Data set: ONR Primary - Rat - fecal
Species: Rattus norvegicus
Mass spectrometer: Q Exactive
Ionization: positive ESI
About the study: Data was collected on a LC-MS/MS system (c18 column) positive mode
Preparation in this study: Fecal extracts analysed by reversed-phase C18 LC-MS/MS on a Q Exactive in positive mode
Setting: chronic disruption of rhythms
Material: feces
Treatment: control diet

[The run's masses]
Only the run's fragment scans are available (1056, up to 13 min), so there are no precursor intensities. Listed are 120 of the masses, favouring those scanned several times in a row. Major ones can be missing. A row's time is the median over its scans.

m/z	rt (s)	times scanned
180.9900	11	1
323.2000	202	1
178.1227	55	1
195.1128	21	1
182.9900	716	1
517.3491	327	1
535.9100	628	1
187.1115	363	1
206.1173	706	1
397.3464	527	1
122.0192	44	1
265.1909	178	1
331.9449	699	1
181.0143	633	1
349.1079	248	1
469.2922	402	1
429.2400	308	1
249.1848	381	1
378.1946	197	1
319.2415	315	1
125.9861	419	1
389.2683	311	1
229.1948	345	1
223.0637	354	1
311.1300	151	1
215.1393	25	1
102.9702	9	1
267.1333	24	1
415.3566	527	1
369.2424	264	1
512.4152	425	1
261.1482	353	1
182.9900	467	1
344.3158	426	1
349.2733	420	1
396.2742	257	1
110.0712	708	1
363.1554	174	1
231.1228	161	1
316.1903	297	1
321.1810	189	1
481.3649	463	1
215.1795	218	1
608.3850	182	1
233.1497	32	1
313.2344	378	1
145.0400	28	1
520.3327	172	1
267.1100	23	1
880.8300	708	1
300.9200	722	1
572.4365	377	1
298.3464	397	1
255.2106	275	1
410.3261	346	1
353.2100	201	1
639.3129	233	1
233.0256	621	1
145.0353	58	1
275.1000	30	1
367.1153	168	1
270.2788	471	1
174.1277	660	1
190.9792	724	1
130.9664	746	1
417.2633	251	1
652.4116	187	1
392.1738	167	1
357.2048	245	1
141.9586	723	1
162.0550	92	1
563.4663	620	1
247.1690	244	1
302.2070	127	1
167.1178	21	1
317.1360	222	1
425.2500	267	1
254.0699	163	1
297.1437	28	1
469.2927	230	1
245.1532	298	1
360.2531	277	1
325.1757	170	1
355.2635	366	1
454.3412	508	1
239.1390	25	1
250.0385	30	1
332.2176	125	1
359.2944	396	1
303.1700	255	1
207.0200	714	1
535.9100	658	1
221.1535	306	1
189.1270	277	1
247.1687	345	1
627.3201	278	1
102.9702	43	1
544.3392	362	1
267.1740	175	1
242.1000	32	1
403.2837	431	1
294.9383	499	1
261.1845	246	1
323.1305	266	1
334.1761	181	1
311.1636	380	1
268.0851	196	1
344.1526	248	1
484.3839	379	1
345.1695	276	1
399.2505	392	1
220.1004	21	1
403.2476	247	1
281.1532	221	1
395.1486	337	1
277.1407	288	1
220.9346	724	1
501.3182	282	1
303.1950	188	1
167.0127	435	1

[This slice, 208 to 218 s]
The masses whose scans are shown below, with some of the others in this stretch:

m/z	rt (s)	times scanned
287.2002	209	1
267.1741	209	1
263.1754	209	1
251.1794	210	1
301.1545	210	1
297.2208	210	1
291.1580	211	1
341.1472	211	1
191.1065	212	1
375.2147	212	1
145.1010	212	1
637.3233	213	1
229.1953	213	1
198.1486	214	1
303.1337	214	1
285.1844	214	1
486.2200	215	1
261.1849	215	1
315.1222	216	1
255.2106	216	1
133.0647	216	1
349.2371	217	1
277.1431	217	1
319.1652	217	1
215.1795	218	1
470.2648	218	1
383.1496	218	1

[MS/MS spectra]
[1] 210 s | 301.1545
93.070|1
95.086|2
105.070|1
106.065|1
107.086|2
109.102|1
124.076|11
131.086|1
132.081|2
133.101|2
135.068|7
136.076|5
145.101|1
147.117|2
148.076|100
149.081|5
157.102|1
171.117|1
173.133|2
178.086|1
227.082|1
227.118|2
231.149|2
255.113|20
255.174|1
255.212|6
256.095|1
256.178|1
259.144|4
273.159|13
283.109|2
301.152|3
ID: Ion formula C17H21N2O3+; adduct and structure open.
Peak formulas, by exact mass:
- m/z 301.152 C17H21N2O3+ precursor
- m/z 273.159 C16H21N2O2+ (loss of CO)
- m/z 259.144 C15H19N2O2+ (loss of C2H2O)
- m/z 255.113 C15H15N2O2+ (loss of C2H6O)
- m/z 148.076 C9H10NO+
- m/z 136.076 C8H10NO+
- m/z 124.076 C7H10NO+

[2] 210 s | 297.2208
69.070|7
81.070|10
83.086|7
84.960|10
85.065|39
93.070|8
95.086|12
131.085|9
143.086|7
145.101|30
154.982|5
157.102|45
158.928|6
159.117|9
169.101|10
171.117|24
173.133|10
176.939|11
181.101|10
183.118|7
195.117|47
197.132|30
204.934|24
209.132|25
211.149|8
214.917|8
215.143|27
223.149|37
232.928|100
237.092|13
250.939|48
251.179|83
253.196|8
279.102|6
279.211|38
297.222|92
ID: Ion formula probably C21H29O+.
Chance of each structure:
- 7-Dehydropregnenolone, CC(=O)C1CCC2C3=CC=C4CC(O)CCC4(C)C3CCC12C as [M+H-H2O]+ 0.06
- CC(=O)C1CCC2C3=CC=C4C=CCCC4(C)C3CCC12C as [M+H]+ 0.05
- something else 0.89
Peak formulas, by exact mass:
- m/z 297.222 C21H29O+ precursor
- m/z 279.211 C21H27+ (loss of H2O)
- m/z 251.179 C19H23+ (loss of C2H6O)
- m/z 223.149 C17H19+ (loss of C4H10O)
- m/z 215.143 C15H19O+ (loss of C6H10)
- m/z 211.149 C16H19+ (loss of C5H10O)
- m/z 209.132 C16H17+ (loss of C5H12O)
- m/z 197.132 C15H17+
- m/z 195.117 C15H15+
- m/z 181.101 C14H13+
- m/z 173.133 C13H17+
- m/z 171.117 C13H15+
- m/z 169.101 C13H13+
- m/z 159.117 C12H15+
- m/z 157.102 C12H13+
- m/z 145.101 C11H13+
- m/z 143.086 C11H11+
- m/z 131.085 C10H11+
- m/z 95.086 C7H11+
- m/z 93.070 C7H9+
- m/z 85.065 C5H9O+
- m/z 83.086 C6H11+
- m/z 81.070 C6H9+
- m/z 69.070 C5H9+

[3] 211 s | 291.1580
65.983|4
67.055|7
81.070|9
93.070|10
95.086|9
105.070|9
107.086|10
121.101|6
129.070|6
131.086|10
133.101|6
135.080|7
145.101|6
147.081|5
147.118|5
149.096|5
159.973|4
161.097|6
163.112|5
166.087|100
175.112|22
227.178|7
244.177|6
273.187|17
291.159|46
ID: Ion formula probably C17H23O4+. This scan alone may not settle the call.

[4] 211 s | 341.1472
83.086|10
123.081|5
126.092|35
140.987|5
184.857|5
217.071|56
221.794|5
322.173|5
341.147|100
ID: Ion formula probably C17H22N2NaO4+. This scan alone may not settle the call.
Peak formulas, by exact mass:
- m/z 341.147 C17H22N2NaO4+ precursor
- m/z 217.071 C10H12NNaO3+•
- m/z 126.092 C7H12NO+
- m/z 123.081 C8H11O+
- m/z 83.086 C6H11+

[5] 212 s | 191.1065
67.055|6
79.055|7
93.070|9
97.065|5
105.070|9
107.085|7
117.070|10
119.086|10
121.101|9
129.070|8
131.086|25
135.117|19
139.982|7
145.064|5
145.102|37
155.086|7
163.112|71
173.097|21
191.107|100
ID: Ion formula C12H15O2+; adduct and structure open.
Peak formulas, by exact mass:
- m/z 191.107 C12H15O2+ precursor
- m/z 173.097 C12H13O+ (loss of H2O)
- m/z 163.112 C11H15O+ (loss of CO)
- m/z 155.086 C12H11+ (loss of 2 H2O)
- m/z 145.102 C11H13+ (loss of CH2O2)
- m/z 145.064 C10H9O+ (loss of C2H6O)
- m/z 135.117 C10H15+ (loss of C2O2)
- m/z 131.086 C10H11+ (loss of C2H4O2)
- m/z 129.070 C10H9+ (loss of C2H6O2)
- m/z 121.101 C9H13+ (loss of C3H2O2)
- m/z 119.086 C9H11+ (loss of C3H4O2)
- m/z 117.070 C9H9+ (loss of C3H6O2)
- m/z 107.085 C8H11+ (loss of C4H4O2)
- m/z 105.070 C8H9+ (loss of C4H6O2)
- m/z 97.065 C6H9O+ (loss of C6H6O)
- m/z 93.070 C7H9+ (loss of C5H6O2)
- m/z 79.055 C6H7+
- m/z 67.055 C5H7+

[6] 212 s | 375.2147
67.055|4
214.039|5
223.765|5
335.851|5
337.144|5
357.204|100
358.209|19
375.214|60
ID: Ion C20H32NaO5+, likely [M+Na]+ of C20H32O5; structure open.
Chance of each structure for C20H32O5 [M+Na]+:
- Prostaglandin E2, CCCCCC(O)C=CC1C(O)CC(=O)C1CC=CCCCC(=O)O 0.49
- PGI2, CCCCCC(O)C=CC1C(O)CC2OC(=CCCCC(=O)O)CC21 0.18
- PGD2 (LMFA03010004), CCCCCC(O)C=CC1C(=O)CC(O)C1CC=CCCCC(=O)O 0.13
- something else 0.20
Peak formulas, by exact mass:
- m/z 375.214 C20H32NaO5+ precursor
- m/z 357.204 C20H30NaO4+ (loss of H2O)

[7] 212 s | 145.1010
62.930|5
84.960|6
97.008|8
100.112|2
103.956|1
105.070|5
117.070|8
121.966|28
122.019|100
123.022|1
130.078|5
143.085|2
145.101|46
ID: Ion formula C11H13+; adduct and structure open. This scan alone may not settle the call. Some main peaks are unassigned, so the spectrum may be mixed.

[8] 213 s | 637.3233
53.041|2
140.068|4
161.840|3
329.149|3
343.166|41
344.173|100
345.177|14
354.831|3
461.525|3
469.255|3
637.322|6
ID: Ion C34H45N4O8+, likely [2M+H]+ of C17H22N2O4; structure open. This ion alone may not settle the call.
Peak formulas, by exact mass:
- m/z 637.322 C34H45N4O8+ precursor
- m/z 344.173 C19H24N2O4+•
- m/z 343.166 C19H23N2O4+

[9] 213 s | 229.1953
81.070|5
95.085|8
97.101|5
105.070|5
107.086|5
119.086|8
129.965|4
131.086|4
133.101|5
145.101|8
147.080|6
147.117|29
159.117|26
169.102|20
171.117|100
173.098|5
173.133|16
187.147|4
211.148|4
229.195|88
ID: Ion formula C17H25+; adduct and structure open.
Peak formulas, by exact mass:
- m/z 229.195 C17H25+ precursor
- m/z 173.133 C13H17+ (loss of C4H8)
- m/z 171.117 C13H15+ (loss of C4H10)
- m/z 159.117 C12H15+ (loss of C5H10)
- m/z 147.117 C11H15+ (loss of C6H10)
- m/z 145.101 C11H13+ (loss of C6H12)
- m/z 133.101 C10H13+ (loss of C7H12)
- m/z 131.086 C10H11+ (loss of C7H14)
- m/z 119.086 C9H11+
- m/z 107.086 C8H11+
- m/z 105.070 C8H9+
- m/z 97.101 C7H13+
- m/z 95.085 C7H11+
- m/z 81.070 C6H9+

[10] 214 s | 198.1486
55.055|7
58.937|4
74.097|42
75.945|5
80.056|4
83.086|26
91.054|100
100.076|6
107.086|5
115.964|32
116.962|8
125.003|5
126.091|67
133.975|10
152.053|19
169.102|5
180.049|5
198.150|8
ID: Ion formula C11H20NO2+; adduct and structure open.
Peak formulas, by exact mass:
- m/z 198.150 C11H20NO2+ precursor
- m/z 126.091 C7H12NO+ (loss of C4H8O)
- m/z 107.086 C8H11+ (loss of C3H9NO2)
- m/z 100.076 C5H10NO+ (loss of C6H10O)
- m/z 91.054 C7H7+
- m/z 83.086 C6H11+
- m/z 74.097 C4H12N+
- m/z 55.055 C4H7+

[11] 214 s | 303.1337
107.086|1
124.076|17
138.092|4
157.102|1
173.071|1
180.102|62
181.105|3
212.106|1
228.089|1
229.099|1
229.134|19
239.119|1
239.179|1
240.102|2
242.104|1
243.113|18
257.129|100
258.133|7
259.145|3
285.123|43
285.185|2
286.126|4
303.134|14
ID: Ion C16H19N2O4+, likely [M+H]+ of C16H18N2O4; structure open.
Chance of each structure for C16H18N2O4 [M+H]+:
- C=CC1=C(C)C(=CC2=C(C)C(CCC(=O)O)C(=O)N2)NC1=O 0.17
- something else 0.83
Peak formulas, by exact mass:
- m/z 303.134 C16H19N2O4+ precursor
- m/z 285.123 C16H17N2O3+ (loss of H2O)
- m/z 257.129 C15H17N2O2+ (loss of CH2O2)
- m/z 243.113 C14H15N2O2+ (loss of C2H4O2)
- m/z 229.134 C14H17N2O+ (loss of C2H2O3)
- m/z 180.102 C10H14NO2+
- m/z 124.076 C7H10NO+

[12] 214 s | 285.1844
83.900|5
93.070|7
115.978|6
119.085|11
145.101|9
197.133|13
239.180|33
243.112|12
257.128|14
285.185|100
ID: Ion formula C19H25O2+; adduct and structure open.
Chance of each structure for C19H24O2 [M+H]+:
- 3-(3,4-dimethylphenyl)adamantane-1-carboxylic acid, Cc1ccc(C23CC4CC(CC(C(=O)O)(C4)C2)C3)cc1C 0.20
- 4-hydroxy-3-(2,4,6-trimethylphenyl)spiro[4.5]dec-3-en-2-one, Cc1cc(C)c(C2=C(O)C3(CCCCC3)CC2=O)c(C)c1 0.04
- 6,6-dimethyl-3-phenyladamantane-1-carboxylic acid, CC1(C)C2CC3(C(=O)O)CC1CC(c1ccccc1)(C2)C3 0.04
- O=C1OCCC12CC1CC2C2C1C1C3CC(C4CCC43)C12 0.03
- something else 0.69
Peak formulas, by exact mass:
- m/z 285.185 C19H25O2+ precursor
- m/z 239.180 C18H23+ (loss of CH2O2)
- m/z 197.133 C15H17+ (loss of C4H8O2)
- m/z 145.101 C11H13+
- m/z 119.085 C9H11+
- m/z 93.070 C7H9+

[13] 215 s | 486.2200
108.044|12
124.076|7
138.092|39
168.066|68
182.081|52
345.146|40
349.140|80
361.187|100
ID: Fragments with one fitting formula: 168.066 C8H10NO3+, 138.092 C8H12NO+, 124.076 C7H10NO+, 108.044 C6H6NO+.

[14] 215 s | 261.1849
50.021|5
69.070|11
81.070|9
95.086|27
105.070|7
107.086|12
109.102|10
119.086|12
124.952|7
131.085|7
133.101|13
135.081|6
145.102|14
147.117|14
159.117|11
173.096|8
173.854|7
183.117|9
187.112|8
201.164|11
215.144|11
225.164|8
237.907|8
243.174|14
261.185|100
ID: Ion formula C17H25O2+; adduct and structure open.
Peak formulas, by exact mass:
- m/z 261.185 C17H25O2+ precursor
- m/z 243.174 C17H23O+ (loss of H2O)
- m/z 225.164 C17H21+ (loss of 2 H2O)
- m/z 215.144 C15H19O+ (loss of C2H6O)
- m/z 201.164 C15H21+ (loss of C2H4O2)
- m/z 187.112 C13H15O+ (loss of C4H10O)
- m/z 183.117 C14H15+
- m/z 173.096 C12H13O+ (loss of C5H12O)
- m/z 159.117 C12H15+
- m/z 147.117 C11H15+
- m/z 145.102 C11H13+
- m/z 135.081 C9H11O+
- m/z 133.101 C10H13+
- m/z 131.085 C10H11+
- m/z 119.086 C9H11+
- m/z 109.102 C8H13+
- m/z 107.086 C8H11+
- m/z 105.070 C8H9+
- m/z 95.086 C7H11+
- m/z 81.070 C6H9+
- m/z 69.070 C5H9+

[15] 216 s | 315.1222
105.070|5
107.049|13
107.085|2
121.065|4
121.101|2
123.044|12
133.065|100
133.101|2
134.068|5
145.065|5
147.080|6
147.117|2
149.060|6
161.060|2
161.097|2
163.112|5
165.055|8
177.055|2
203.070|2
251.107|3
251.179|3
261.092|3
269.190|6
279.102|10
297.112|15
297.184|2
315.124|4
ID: Ion C18H19O5+, likely [M+H]+ of C18H18O5; structure open. Class: Furanoid lignans.
Chance of each structure for C18H18O5 [M+H]+:
- 5-Hydroxyenterolactone, O=C1OCC(Cc2cccc(O)c2)C1Cc1cc(O)cc(O)c1 0.26
- 4'-Hydroxyenterolactone, O=C1OCC(Cc2ccc(O)c(O)c2)C1Cc1cccc(O)c1 0.10
- 4-Hydroxyenterolactone, O=C1OCC(Cc2cccc(O)c2)C1Cc1ccc(O)c(O)c1 0.08
- 6'-Hydroxyenterolactone, O=C1OCC(Cc2cc(O)ccc2O)C1Cc1cccc(O)c1 0.04
- 6-Hydroxyenterolactone, O=C1OCC(Cc2cccc(O)c2)C1Cc1cc(O)ccc1O 0.04
- something else 0.48
Peak formulas, by exact mass:
- m/z 315.124 C18H19O5+ precursor
- m/z 297.112 C18H17O4+ (loss of H2O)
- m/z 279.102 C18H15O3+ (loss of 2 H2O)
- m/z 165.055 C9H9O3+
- m/z 163.112 C11H15O+
- m/z 149.060 C9H9O2+
- m/z 147.080 C10H11O+
- m/z 145.065 C10H9O+
- m/z 133.065 C9H9O+
- m/z 123.044 C7H7O2+
- m/z 121.065 C8H9O+
- m/z 107.049 C7H7O+
- m/z 105.070 C8H9+

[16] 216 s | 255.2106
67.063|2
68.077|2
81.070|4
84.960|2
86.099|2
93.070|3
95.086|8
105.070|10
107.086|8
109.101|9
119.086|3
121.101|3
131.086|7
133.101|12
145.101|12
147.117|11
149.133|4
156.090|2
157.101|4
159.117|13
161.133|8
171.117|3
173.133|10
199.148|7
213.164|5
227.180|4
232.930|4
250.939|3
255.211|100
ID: Ion formula C19H27+; adduct and structure open. Class: Steroids and steroid derivatives.
Peak formulas, by exact mass:
- m/z 255.211 C19H27+ precursor
- m/z 227.180 C17H23+ (loss of C2H4)
- m/z 213.164 C16H21+ (loss of C3H6)
- m/z 199.148 C15H19+ (loss of C4H8)
- m/z 173.133 C13H17+ (loss of C6H10)
- m/z 171.117 C13H15+ (loss of C6H12)
- m/z 161.133 C12H17+ (loss of C7H10)
- m/z 159.117 C12H15+ (loss of C7H12)
- m/z 157.101 C12H13+ (loss of C7H14)
- m/z 149.133 C11H17+
- m/z 147.117 C11H15+
- m/z 145.101 C11H13+
- m/z 133.101 C10H13+
- m/z 131.086 C10H11+
- m/z 121.101 C9H13+
- m/z 119.086 C9H11+
- m/z 109.101 C8H13+
- m/z 107.086 C8H11+
- m/z 105.070 C8H9+
- m/z 95.086 C7H11+
- m/z 93.070 C7H9+
- m/z 81.070 C6H9+

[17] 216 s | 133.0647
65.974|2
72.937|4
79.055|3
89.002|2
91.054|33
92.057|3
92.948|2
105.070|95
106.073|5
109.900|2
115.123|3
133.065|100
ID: Ion formula C9H9O+; adduct and structure open.
Peak formulas, by exact mass:
- m/z 133.065 C9H9O+ precursor
- m/z 105.070 C8H9+ (loss of CO)
- m/z 91.054 C7H7+ (loss of C2H2O)

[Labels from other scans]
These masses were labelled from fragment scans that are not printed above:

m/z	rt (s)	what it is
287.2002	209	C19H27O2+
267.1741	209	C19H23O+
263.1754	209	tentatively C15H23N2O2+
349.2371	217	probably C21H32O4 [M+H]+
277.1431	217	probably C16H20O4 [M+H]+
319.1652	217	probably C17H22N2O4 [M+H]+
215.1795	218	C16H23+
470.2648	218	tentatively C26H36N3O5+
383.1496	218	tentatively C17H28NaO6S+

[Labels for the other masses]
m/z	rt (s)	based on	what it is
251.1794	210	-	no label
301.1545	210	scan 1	C17H21N2O3+
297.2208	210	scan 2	tentatively C21H29O+
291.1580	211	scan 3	tentatively C17H23O4+
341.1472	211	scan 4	tentatively C17H22N2NaO4+
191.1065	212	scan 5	C12H15O2+
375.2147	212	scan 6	probably C20H32O5 [M+Na]+
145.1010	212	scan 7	probably C11H13+ (the spectrum may be mixed)
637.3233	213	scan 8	probably C17H22N2O4 [2M+H]+
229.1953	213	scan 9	C17H25+
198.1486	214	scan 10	C11H20NO2+
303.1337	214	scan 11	probably C16H18N2O4 [M+H]+
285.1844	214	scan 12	C19H25O2+
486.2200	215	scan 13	no label
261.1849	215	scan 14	C17H25O2+
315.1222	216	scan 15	probably C18H18O5 [M+H]+
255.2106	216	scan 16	C19H27+
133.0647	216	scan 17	C9H9O+